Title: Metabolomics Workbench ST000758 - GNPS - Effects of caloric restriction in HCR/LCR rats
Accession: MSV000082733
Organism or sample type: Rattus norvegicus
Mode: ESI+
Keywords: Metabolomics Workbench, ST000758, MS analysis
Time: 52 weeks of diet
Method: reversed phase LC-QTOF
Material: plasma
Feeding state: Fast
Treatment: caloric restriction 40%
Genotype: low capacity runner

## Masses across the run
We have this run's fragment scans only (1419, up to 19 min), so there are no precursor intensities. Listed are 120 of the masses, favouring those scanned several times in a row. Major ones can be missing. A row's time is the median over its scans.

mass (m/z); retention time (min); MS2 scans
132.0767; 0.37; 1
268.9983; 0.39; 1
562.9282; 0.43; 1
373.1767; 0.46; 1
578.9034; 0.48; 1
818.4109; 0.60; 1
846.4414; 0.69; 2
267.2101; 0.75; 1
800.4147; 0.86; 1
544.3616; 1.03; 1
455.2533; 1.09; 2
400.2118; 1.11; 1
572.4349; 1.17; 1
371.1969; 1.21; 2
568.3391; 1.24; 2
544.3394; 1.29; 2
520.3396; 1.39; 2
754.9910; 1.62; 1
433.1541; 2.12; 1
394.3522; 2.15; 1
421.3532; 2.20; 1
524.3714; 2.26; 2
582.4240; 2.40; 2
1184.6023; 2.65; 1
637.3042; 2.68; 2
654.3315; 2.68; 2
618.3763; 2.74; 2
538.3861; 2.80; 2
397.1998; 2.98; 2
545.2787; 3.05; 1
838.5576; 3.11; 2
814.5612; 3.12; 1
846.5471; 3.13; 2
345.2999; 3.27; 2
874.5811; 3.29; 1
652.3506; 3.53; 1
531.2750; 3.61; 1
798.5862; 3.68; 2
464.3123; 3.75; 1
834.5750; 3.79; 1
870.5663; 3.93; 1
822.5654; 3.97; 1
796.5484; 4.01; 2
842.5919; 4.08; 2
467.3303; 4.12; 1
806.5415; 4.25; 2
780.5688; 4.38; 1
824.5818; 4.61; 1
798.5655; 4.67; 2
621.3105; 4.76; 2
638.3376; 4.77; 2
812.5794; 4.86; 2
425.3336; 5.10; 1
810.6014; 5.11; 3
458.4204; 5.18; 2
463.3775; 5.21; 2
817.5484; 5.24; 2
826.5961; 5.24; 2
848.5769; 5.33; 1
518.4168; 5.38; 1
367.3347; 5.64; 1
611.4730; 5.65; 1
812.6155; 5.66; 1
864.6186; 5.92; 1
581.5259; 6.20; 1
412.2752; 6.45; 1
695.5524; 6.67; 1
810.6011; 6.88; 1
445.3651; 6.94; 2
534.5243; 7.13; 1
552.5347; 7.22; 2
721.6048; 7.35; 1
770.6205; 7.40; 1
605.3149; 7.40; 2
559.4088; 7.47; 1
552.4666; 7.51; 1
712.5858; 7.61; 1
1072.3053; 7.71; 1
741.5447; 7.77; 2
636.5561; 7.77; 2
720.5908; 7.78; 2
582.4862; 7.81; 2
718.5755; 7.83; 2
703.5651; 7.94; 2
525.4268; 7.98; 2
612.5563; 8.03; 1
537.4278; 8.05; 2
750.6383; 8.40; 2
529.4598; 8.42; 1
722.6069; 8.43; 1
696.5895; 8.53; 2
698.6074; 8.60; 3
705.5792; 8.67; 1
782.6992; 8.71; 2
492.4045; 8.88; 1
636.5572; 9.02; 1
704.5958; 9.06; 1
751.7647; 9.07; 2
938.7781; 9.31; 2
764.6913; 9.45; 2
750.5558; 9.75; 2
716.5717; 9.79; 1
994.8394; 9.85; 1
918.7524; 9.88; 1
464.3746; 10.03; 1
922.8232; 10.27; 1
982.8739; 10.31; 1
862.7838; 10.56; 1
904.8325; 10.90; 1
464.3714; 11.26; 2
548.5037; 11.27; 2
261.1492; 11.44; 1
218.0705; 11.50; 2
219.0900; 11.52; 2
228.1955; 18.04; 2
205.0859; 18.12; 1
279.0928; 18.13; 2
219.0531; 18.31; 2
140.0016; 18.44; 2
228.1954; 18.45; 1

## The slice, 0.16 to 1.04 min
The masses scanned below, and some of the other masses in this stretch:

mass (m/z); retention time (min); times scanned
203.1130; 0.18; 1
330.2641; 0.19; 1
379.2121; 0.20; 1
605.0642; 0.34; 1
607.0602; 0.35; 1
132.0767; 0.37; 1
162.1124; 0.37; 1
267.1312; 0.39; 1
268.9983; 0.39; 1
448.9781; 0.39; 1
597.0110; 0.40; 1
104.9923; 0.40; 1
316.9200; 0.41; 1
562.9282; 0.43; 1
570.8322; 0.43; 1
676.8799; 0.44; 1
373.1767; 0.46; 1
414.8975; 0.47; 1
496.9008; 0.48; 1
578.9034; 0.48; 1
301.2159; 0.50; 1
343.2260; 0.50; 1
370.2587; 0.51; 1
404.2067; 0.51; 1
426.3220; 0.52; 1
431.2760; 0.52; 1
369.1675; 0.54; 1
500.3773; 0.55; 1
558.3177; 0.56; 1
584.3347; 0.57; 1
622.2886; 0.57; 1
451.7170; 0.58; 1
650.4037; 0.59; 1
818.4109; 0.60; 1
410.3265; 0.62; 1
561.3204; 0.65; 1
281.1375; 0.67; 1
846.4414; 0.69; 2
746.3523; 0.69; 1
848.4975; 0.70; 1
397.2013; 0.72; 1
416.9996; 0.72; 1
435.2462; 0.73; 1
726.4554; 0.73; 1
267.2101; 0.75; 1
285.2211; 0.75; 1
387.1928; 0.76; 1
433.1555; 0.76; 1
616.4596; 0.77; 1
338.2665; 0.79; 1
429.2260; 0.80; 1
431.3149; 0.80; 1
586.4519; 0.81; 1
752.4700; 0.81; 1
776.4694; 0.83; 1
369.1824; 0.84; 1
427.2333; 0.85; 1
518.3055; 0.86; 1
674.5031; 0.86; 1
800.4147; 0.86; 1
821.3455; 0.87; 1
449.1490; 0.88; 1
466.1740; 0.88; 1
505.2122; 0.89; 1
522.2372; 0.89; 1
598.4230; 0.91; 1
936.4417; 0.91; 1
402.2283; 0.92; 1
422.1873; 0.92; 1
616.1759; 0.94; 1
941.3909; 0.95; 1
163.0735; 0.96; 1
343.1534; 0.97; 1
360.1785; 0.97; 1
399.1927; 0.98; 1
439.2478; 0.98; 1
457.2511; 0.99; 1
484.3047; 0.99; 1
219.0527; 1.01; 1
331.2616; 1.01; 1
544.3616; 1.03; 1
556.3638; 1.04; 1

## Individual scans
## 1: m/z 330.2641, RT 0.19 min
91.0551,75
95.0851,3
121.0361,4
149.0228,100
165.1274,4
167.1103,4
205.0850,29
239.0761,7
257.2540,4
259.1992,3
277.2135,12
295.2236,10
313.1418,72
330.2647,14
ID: Ion formula probably C18H36NO4+. The call may need more than this one scan.

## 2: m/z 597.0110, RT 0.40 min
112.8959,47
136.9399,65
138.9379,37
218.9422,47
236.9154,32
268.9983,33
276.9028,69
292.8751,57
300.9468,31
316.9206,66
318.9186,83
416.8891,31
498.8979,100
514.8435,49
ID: Reads as inorganic or metal-containing ion. Confidence 0.80.

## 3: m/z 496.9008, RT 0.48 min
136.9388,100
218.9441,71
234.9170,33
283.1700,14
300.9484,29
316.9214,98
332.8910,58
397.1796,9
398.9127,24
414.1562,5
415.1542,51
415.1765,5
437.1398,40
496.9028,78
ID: Reads as inorganic or metal-containing ion. Confidence 0.80.

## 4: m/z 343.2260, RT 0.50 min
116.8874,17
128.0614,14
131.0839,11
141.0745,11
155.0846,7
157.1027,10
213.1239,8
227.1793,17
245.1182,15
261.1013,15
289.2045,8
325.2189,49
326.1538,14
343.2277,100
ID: Ion formula C22H31O3+; adduct and structure open. This scan alone may not settle the call.

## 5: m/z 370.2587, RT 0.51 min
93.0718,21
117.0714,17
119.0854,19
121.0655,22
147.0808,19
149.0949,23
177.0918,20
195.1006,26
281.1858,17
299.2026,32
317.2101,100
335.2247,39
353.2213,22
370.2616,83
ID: Likely formula C20H32O5 ([M+NH4]+, ion C20H36NO5+). Confidence 0.92.
Candidates for C20H32O5 [M+NH4]+, with the chance of each: Thromboxane A2, CCCCCC(O)C=CC1OC2CC(O2)C1CC=CCCCC(=O)O (0.47); levuglandin E2, CCCCCC(O)C=CC(C=O)C(CC=CCCCC(=O)O)C(C)=O (0.06); CCCCCC=CCC(O)C=CC1C(=O)CC(O)C1CCCC(=O)O (0.05); none of these (0.42)
Annotated peaks: m/z 370.2616 C20H36NO5+ (precursor); m/z 317.2101 C20H29O3+ (2 H2O + NH3 lost); m/z 299.2026 C20H27O2+; m/z 195.1006 C11H15O3+; m/z 177.0918 C11H13O2+; m/z 147.0808 C10H11O+; m/z 121.0655 C8H9O+; m/z 119.0854 C9H11+

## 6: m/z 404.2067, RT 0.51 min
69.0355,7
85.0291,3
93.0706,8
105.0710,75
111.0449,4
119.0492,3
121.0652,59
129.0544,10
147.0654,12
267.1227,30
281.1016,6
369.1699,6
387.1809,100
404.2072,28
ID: Likely formula C22H26O6 ([M+NH4]+, ion C22H30NO6+). Confidence 0.99.
Candidates for C22H26O6 [M+NH4]+, with the chance of each: Cc1ccc(C2OC3COC(c4ccc(C)cc4)OC3C(C(O)CO)O2)cc1 (0.47); Cc1cccc(C2OC3COC(c4cccc(C)c4)OC3C(C(O)CO)O2)c1 (0.06); Cc1ccccc1C1OC2COC(c3ccccc3C)OC2C(C(O)CO)O1 (0.05); Cc1ccc(C2OCC(C3OC(c4ccc(C)cc4)OC3C(O)CO)O2)cc1 (0.04); none of these (0.38)
Annotated peaks: m/z 404.2072 C22H30NO6+ (precursor); m/z 387.1809 C22H27O6+ (NH3 lost); m/z 369.1699 C22H25O5+ (H2O + NH3 lost); m/z 281.1016 C14H17O6+; m/z 267.1227 C14H19O5+; m/z 147.0654 C6H11O4+; m/z 129.0544 C6H9O3+; m/z 121.0652 C8H9O+; m/z 105.0710 C8H9+; m/z 93.0706 C7H9+

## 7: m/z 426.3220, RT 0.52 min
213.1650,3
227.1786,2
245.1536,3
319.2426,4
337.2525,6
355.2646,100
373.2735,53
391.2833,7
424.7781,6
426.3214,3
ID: [M+NH4]+, C24H40O5, CC(CCC(=O)O)C1CCC2C3C(O)CC4CC(O)CCC4(C)C3CC(O)C12C, cholic acid [level 2].
Annotated peaks: m/z 426.3214 C24H44NO5+ (precursor); m/z 391.2833 C24H39O4+ (H2O + NH3 lost); m/z 373.2735 C24H37O3+ (2 H2O + NH3 lost); m/z 355.2646 C24H35O2+; m/z 337.2525 C24H33O+; m/z 227.1786 C17H23+; m/z 213.1650 C16H21+

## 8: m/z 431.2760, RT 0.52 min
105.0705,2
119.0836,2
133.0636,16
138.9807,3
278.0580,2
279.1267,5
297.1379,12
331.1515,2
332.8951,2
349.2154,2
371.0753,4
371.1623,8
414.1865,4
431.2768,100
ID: Appears at about the same time as scan 7, and the two masses fit one molecule, C24H40O5, as [M+NH4]+ there and [M+Na]+ here. That would make the ion C24H40NaO5+.

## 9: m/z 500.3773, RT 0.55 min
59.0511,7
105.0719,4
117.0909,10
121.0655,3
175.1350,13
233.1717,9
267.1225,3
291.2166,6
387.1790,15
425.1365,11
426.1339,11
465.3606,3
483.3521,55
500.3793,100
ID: Ion formula C24H54NO9+; adduct and structure open. Confidence 0.97. Likely class: Organooxygen compounds.
Annotated peaks: m/z 500.3793 C24H54NO9+ (precursor); m/z 483.3521 C24H51O9+ (NH3 lost); m/z 175.1350 C12H17N+•; m/z 121.0655 C8H9O+; m/z 117.0909 C6H13O2+

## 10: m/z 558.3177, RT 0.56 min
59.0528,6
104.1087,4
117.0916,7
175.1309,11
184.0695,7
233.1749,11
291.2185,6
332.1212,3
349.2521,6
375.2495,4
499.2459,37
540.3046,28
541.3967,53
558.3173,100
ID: Ion formula probably C26H50NNaO8P+. Confidence 0.55.
Annotated peaks: m/z 558.3173 C26H50NNaO8P+ (precursor); m/z 540.3046 C26H48NNaO7P+ (H2O lost); m/z 499.2459 C23H41NaO8P+ (C3H9N lost); m/z 375.2495 C21H36NaO4+; m/z 291.2185 C15H31O5+; m/z 233.1749 C12H25O4+; m/z 117.0916 C6H13O2+

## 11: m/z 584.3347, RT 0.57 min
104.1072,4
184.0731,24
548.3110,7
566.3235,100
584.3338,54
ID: Tentatively the lipid LPC 22:6;O (C30H50NO8P, [M+H]+). Confidence 0.80.
Annotated peaks: m/z 584.3338 C30H51NO8P+ (precursor); m/z 566.3235 C30H49NO7P+ (H2O lost); m/z 548.3110 C30H47NO6P+ (2 H2O lost); m/z 184.0731 C5H15NO4P+; m/z 104.1072 C5H14NO+

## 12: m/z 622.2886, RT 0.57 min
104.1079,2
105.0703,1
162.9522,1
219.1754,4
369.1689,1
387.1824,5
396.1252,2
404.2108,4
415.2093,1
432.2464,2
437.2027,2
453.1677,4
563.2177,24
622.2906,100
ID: Elutes with scan 11, and the two masses fit one molecule, C30H50NO8P, as [M+H]+ there and [M+K]+ here. Tentatively the lipid LPC 22:6;O (C30H50NO8P, [M+K]+). This ion alone may not settle the call. Confidence 0.67.
Annotated peaks: m/z 622.2906 C30H50KNO8P+ (precursor); m/z 563.2177 C27H41KO8P+ (C3H9N lost); m/z 453.1677 C22H30O8P+; m/z 219.1754 C15H23O+; m/z 105.0703 C8H9+; m/z 104.1079 C5H14NO+

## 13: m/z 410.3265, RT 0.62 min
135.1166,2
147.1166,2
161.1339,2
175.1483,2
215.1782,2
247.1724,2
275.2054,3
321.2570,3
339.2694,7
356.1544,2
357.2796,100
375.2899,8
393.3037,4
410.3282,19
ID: [M+NH4]+ of C24H40O4: ChenoDeoxyCholic acid, CC(CCC(=O)O)C1CCC2C3C(O)CC4CC(O)CCC4(C)C3CCC12C, or an isomer much like it. Confidence 0.96.
Annotated peaks: m/z 410.3282 C24H44NO4+ (precursor); m/z 375.2899 C24H39O3+ (H2O + NH3 lost); m/z 357.2796 C24H37O2+ (2 H2O + NH3 lost); m/z 339.2694 C24H35O+

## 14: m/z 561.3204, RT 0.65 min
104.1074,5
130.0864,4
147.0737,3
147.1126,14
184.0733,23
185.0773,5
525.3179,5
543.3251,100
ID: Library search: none. No confident formula. Small ions: 147.1126 C6H15N2O2+, 104.1074 C5H14NO+.

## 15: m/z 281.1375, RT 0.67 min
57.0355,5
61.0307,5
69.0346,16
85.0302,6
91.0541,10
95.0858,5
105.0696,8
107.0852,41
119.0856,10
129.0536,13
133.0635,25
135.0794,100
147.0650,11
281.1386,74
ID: Ion formula C15H21O5+; adduct and structure open.

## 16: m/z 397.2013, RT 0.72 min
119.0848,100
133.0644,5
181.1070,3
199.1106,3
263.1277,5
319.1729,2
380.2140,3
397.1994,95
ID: Ion formula C24H29O5+; adduct and structure open. Confidence 0.96.
Candidates for C24H30O6 [M+H-H2O]+, with the chance of each: Dimethyldibenzylidene sorbitol, Cc1ccc(C2OC3COC(c4ccc(C)c(C)c4)OC3C(C(O)CO)O2)cc1C (0.21); Cc1ccc(C)c(C2OC3COC(c4cc(C)ccc4C)OC3C(C(O)CO)O2)c1 (0.07); none of these (0.72)
Annotated peaks: m/z 397.1994 C24H29O5+ (precursor); m/z 263.1277 C15H19O4+; m/z 133.0644 C9H9O+; m/z 119.0848 C9H11+

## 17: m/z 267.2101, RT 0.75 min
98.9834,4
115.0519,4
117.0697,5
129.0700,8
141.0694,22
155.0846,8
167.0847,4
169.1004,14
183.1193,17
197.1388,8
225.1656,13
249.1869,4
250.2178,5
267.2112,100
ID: Ion formula probably C20H27+. Confidence 0.70.
Annotated peaks: m/z 267.2112 C20H27+ (precursor); m/z 225.1656 C17H21+ (C3H6 lost); m/z 169.1004 C13H13+ (C7H14 lost); m/z 167.0847 C13H11+; m/z 141.0694 C11H9+; m/z 129.0700 C10H9+; m/z 117.0697 C9H9+

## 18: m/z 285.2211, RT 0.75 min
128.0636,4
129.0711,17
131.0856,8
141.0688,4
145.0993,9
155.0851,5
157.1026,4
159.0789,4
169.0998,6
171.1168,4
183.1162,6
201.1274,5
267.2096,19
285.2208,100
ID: Ion formula C20H29O+; adduct and structure open. Confidence 1.00.
Annotated peaks: m/z 285.2208 C20H29O+ (precursor); m/z 267.2096 C20H27+ (H2O lost); m/z 201.1274 C14H17O+ (C6H12 lost); m/z 183.1162 C14H15+; m/z 171.1168 C13H15+; m/z 155.0851 C12H11+; m/z 131.0856 C10H11+; m/z 129.0711 C10H9+

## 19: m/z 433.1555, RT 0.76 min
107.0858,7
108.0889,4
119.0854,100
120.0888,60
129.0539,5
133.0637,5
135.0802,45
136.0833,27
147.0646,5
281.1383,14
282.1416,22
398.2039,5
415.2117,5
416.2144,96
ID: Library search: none. No confident formula. Small ions: 119.0854 C9H11+, 107.0858 C8H11+.

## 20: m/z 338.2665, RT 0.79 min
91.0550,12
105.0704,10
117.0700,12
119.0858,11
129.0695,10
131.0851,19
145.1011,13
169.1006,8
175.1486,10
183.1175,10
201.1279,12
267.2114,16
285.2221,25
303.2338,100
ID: Ion formula C20H36NO3+; adduct and structure open. Confidence 0.94.
Annotated peaks: m/z 303.2338 C20H31O2+ (H2O + NH3 lost); m/z 285.2221 C20H29O+ (2 H2O + NH3 lost); m/z 267.2114 C20H27+; m/z 183.1175 C14H15+; m/z 175.1486 C13H19+; m/z 169.1006 C13H13+; m/z 145.1011 C11H13+; m/z 131.0851 C10H11+; m/z 129.0695 C10H9+; m/z 119.0858 C9H11+; m/z 117.0700 C9H9+; m/z 105.0704 C8H9+; m/z 91.0550 C7H7+

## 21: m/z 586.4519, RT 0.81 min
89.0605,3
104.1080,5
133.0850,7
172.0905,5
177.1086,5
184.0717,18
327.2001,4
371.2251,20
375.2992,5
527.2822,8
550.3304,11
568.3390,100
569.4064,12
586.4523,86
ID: Ion formula probably C29H64NO10+. The call may need more than this one scan.

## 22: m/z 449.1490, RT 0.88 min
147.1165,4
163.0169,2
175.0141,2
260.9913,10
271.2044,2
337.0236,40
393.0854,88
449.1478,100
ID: Ion formula probably C19H31O8P2+. This scan alone may not settle the call. Confidence 0.71.
Candidates for C19H30O8P2 [M+H]+, with the chance of each: CC(C)(C)c1ccc(OP2(=O)OCC3(COP(=O)(O)OC3)CO2)c(C(C)(C)C)c1 (0.32); none of these (0.68)
Annotated peaks: m/z 449.1478 C19H31O8P2+ (precursor); m/z 393.0854 C15H23O8P2+ (C4H8 lost); m/z 337.0236 C11H15O8P2+; m/z 260.9913 C5H11O8P2+; m/z 147.1165 C11H15+

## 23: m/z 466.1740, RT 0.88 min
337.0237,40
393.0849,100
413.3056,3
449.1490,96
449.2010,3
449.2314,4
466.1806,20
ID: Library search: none. Formula candidates: C19H32NO10S+ 0.31; C26H25N3NaO4+ 0.25. Precursor loses NH3 to 449.1490.

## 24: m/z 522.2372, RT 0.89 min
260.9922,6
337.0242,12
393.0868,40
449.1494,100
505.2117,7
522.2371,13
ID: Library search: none. Formula candidates: C23H40NO10S+ 0.69. The first would be C23H36O10S as [M+NH4]+. Under C23H40NO10S+: peaks explained: 505.2117 C23H37O10S+, 449.1494 C19H29O10S+, 393.0868 C15H21O10S+, 337.0242 C11H13O10S+, 260.9922 C5H9O10S+.

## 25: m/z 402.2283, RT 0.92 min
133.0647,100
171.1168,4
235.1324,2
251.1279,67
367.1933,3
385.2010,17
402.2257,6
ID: Ion formula probably C23H32NO5+. Confidence 0.67.
Annotated peaks: m/z 402.2257 C23H32NO5+ (precursor); m/z 385.2010 C23H29O5+ (NH3 lost); m/z 251.1279 C14H19O4+; m/z 133.0647 C9H9O+

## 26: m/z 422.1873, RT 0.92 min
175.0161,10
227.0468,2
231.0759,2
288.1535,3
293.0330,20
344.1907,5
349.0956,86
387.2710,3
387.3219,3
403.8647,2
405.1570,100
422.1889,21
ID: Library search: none. No confident formula.

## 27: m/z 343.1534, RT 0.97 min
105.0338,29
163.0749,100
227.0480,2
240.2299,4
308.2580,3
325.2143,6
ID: [M+H]+ of C20H22O5; best candidate, uncertain: Di(propylene glycol) dibenzoate, CC(COCC(C)OC(=O)c1ccccc1)OC(=O)c1ccccc1. Confidence 0.57. Likely class: Benzene and substituted derivatives. This scan alone may not settle the call.
Candidates for C20H22O5 [M+H]+, with the chance of each: Di(propylene glycol) dibenzoate, CC(COCC(C)OC(=O)c1ccccc1)OC(=O)c1ccccc1 (0.57); 2-(2-benzoyloxypropoxy)propyl benzoate, CC(COC(=O)c1ccccc1)OCC(C)OC(=O)c1ccccc1 (0.10); 3-(3-benzoyloxypropoxy)propyl benzoate, O=C(OCCCOCCCOC(=O)c1ccccc1)c1ccccc1 (0.09); 2-(1-benzoyloxypropan-2-yloxy)propyl benzoate, CC(COC(=O)c1ccccc1)OC(C)COC(=O)c1ccccc1 (0.08); none of these (0.16)
Annotated peaks: m/z 163.0749 C10H11O2+; m/z 105.0338 C7H5O+

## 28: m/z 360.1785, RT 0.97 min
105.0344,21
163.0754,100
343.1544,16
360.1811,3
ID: Appears at about the same time as scan 27, and the two masses fit one molecule, C20H22O5, as [M+H]+ there and [M+NH4]+ here. Tentatively Di(propylene glycol) dibenzoate, CC(COCC(C)OC(=O)c1ccccc1)OC(=O)c1ccccc1 or a related isomer (C20H22O5, [M+NH4]+). Confidence 0.58.
Candidates for C20H22O5 [M+NH4]+, with the chance of each: Di(propylene glycol) dibenzoate, CC(COCC(C)OC(=O)c1ccccc1)OC(=O)c1ccccc1 (0.40); 3-(3-benzoyloxypropoxy)propyl benzoate, O=C(OCCCOCCCOC(=O)c1ccccc1)c1ccccc1 (0.08); 2-(2-benzoyloxypropoxy)propyl benzoate, CC(COC(=O)c1ccccc1)OCC(C)OC(=O)c1ccccc1 (0.04); 2-(1-benzoyloxypropan-2-yloxy)propyl benzoate, CC(COC(=O)c1ccccc1)OC(C)COC(=O)c1ccccc1 (0.03); none of these (0.45)
Annotated peaks: m/z 360.1811 C20H26NO5+ (precursor); m/z 343.1544 C20H23O5+ (NH3 lost); m/z 163.0754 C10H11O2+; m/z 105.0344 C7H5O+

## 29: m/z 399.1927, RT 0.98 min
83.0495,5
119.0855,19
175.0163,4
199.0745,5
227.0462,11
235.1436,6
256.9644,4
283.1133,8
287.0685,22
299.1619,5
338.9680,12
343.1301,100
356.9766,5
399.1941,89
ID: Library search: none. No confident formula. Precursor loses C4H8 to 343.1301. Small ions: 119.0855 C9H11+.

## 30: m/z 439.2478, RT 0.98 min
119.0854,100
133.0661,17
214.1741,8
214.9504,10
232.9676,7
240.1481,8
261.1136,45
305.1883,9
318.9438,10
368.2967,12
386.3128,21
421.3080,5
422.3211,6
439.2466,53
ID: Ion formula probably C27H35O5+. This scan alone may not settle the call. Confidence 0.66.
Annotated peaks: m/z 439.2466 C27H35O5+ (precursor); m/z 261.1136 C15H17O4+; m/z 119.0854 C9H11+

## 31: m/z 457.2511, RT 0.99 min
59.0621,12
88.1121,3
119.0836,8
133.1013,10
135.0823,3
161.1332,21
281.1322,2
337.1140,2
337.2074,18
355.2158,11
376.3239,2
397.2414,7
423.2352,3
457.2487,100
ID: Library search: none. No confident formula. Small ions: 161.1332 C12H17+, 133.1013 C10H13+, 88.1121 C5H14N+.

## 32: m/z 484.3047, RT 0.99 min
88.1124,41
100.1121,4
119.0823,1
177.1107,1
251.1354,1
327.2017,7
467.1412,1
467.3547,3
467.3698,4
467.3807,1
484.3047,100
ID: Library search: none. No confident formula. Small ions: 100.1121 C6H14N+, 88.1124 C5H14N+.

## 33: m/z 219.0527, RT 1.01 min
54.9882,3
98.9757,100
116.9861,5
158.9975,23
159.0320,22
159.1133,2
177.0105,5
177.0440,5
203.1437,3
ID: Reads as metal adduct ion. Confidence 0.60.

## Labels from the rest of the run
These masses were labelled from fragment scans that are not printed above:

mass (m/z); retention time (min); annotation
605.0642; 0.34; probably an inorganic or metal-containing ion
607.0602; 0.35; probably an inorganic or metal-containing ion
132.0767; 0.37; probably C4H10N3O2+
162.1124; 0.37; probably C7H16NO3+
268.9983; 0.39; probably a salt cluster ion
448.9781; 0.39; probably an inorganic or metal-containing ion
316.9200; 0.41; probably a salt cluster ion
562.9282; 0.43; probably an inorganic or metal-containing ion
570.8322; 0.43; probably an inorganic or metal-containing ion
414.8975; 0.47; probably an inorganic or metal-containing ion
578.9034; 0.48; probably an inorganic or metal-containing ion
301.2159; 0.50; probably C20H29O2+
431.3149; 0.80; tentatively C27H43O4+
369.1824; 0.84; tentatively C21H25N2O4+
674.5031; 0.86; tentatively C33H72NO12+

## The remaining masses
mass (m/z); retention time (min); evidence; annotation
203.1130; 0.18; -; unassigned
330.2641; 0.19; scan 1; tentatively C18H36NO4+
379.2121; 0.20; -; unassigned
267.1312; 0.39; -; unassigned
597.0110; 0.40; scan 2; probably an inorganic or metal-containing ion
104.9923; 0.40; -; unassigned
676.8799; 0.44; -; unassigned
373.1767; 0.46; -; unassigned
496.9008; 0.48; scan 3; probably an inorganic or metal-containing ion
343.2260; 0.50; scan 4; probably C22H31O3+
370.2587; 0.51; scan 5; probably C20H32O5 [M+NH4]+
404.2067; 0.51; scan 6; probably C22H26O6 [M+NH4]+
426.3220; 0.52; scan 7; putatively cholic acid, C24H40O5 [M+NH4]+
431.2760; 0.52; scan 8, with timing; probably [M+Na]+ of the molecule that gives 426.3220 (putatively cholic acid)
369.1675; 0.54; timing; probably [M+H-H2O]+ of the molecule that gives 404.2067 (C22H26O6)
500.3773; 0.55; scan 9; C24H54NO9+
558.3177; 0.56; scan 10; tentatively C26H50NNaO8P+
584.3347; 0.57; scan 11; tentatively LPC 22:6;O, C30H50NO8P [M+H]+
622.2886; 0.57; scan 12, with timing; probably [M+K]+ of the molecule that gives 584.3347 (tentatively LPC 22:6;O)
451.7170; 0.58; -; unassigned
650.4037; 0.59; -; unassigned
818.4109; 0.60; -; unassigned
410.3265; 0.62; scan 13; ChenoDeoxyCholic acid or an isomer, C24H40O4 [M+NH4]+
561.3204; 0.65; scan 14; unassigned
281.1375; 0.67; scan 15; probably C15H21O5+
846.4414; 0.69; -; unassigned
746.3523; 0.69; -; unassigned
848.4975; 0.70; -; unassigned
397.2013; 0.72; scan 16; C24H29O5+
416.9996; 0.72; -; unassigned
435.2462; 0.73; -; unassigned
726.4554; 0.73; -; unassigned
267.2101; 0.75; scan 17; tentatively C20H27+
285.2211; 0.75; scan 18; C20H29O+
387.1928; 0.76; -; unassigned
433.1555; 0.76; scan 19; unassigned
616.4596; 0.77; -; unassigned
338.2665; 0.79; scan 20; C20H36NO3+
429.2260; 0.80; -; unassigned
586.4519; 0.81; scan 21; tentatively C29H64NO10+
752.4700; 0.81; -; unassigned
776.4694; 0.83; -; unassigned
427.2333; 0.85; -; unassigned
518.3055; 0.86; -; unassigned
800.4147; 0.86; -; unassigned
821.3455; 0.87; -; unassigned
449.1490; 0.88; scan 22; tentatively C19H31O8P2+
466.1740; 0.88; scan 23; unassigned
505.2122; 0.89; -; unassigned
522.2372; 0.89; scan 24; unassigned
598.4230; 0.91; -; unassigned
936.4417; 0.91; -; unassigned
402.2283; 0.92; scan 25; tentatively C23H32NO5+
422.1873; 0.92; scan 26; unassigned
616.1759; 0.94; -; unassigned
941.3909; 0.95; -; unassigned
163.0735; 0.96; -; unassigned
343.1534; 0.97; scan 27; tentatively Di(propylene glycol) dibenzoate, C20H22O5 [M+H]+, usually a lab contaminant
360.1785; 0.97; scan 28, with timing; probably [M+NH4]+ of the molecule that gives 343.1534 (tentatively Di(propylene glycol) dibenzoate), usually a lab contaminant
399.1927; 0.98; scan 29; unassigned
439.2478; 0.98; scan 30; tentatively C27H35O5+
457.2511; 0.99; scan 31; unassigned
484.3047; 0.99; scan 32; unassigned
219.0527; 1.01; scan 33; probably a metal adduct ion
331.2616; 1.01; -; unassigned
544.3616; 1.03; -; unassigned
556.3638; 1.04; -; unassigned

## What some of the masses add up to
- At 0.51 min, 2 masses probably come from one molecule, C22H26O6: 404.2067 [M+NH4]+ and 369.1675 [M+H-H2O]+.
- At 0.52 min, 2 masses probably come from one molecule, putatively cholic acid (C24H40O5): 426.3220 [M+NH4]+ and 431.2760 [M+Na]+.
- At 0.57 min, 2 masses probably come from one molecule, tentatively LPC 22:6;O (C30H50NO8P): 584.3347 [M+H]+ and 622.2886 [M+K]+.
- At 0.97 min, 2 masses probably come from one molecule, tentatively Di(propylene glycol) dibenzoate (C20H22O5), usually a lab contaminant: 343.1534 [M+H]+ and 360.1785 [M+NH4]+.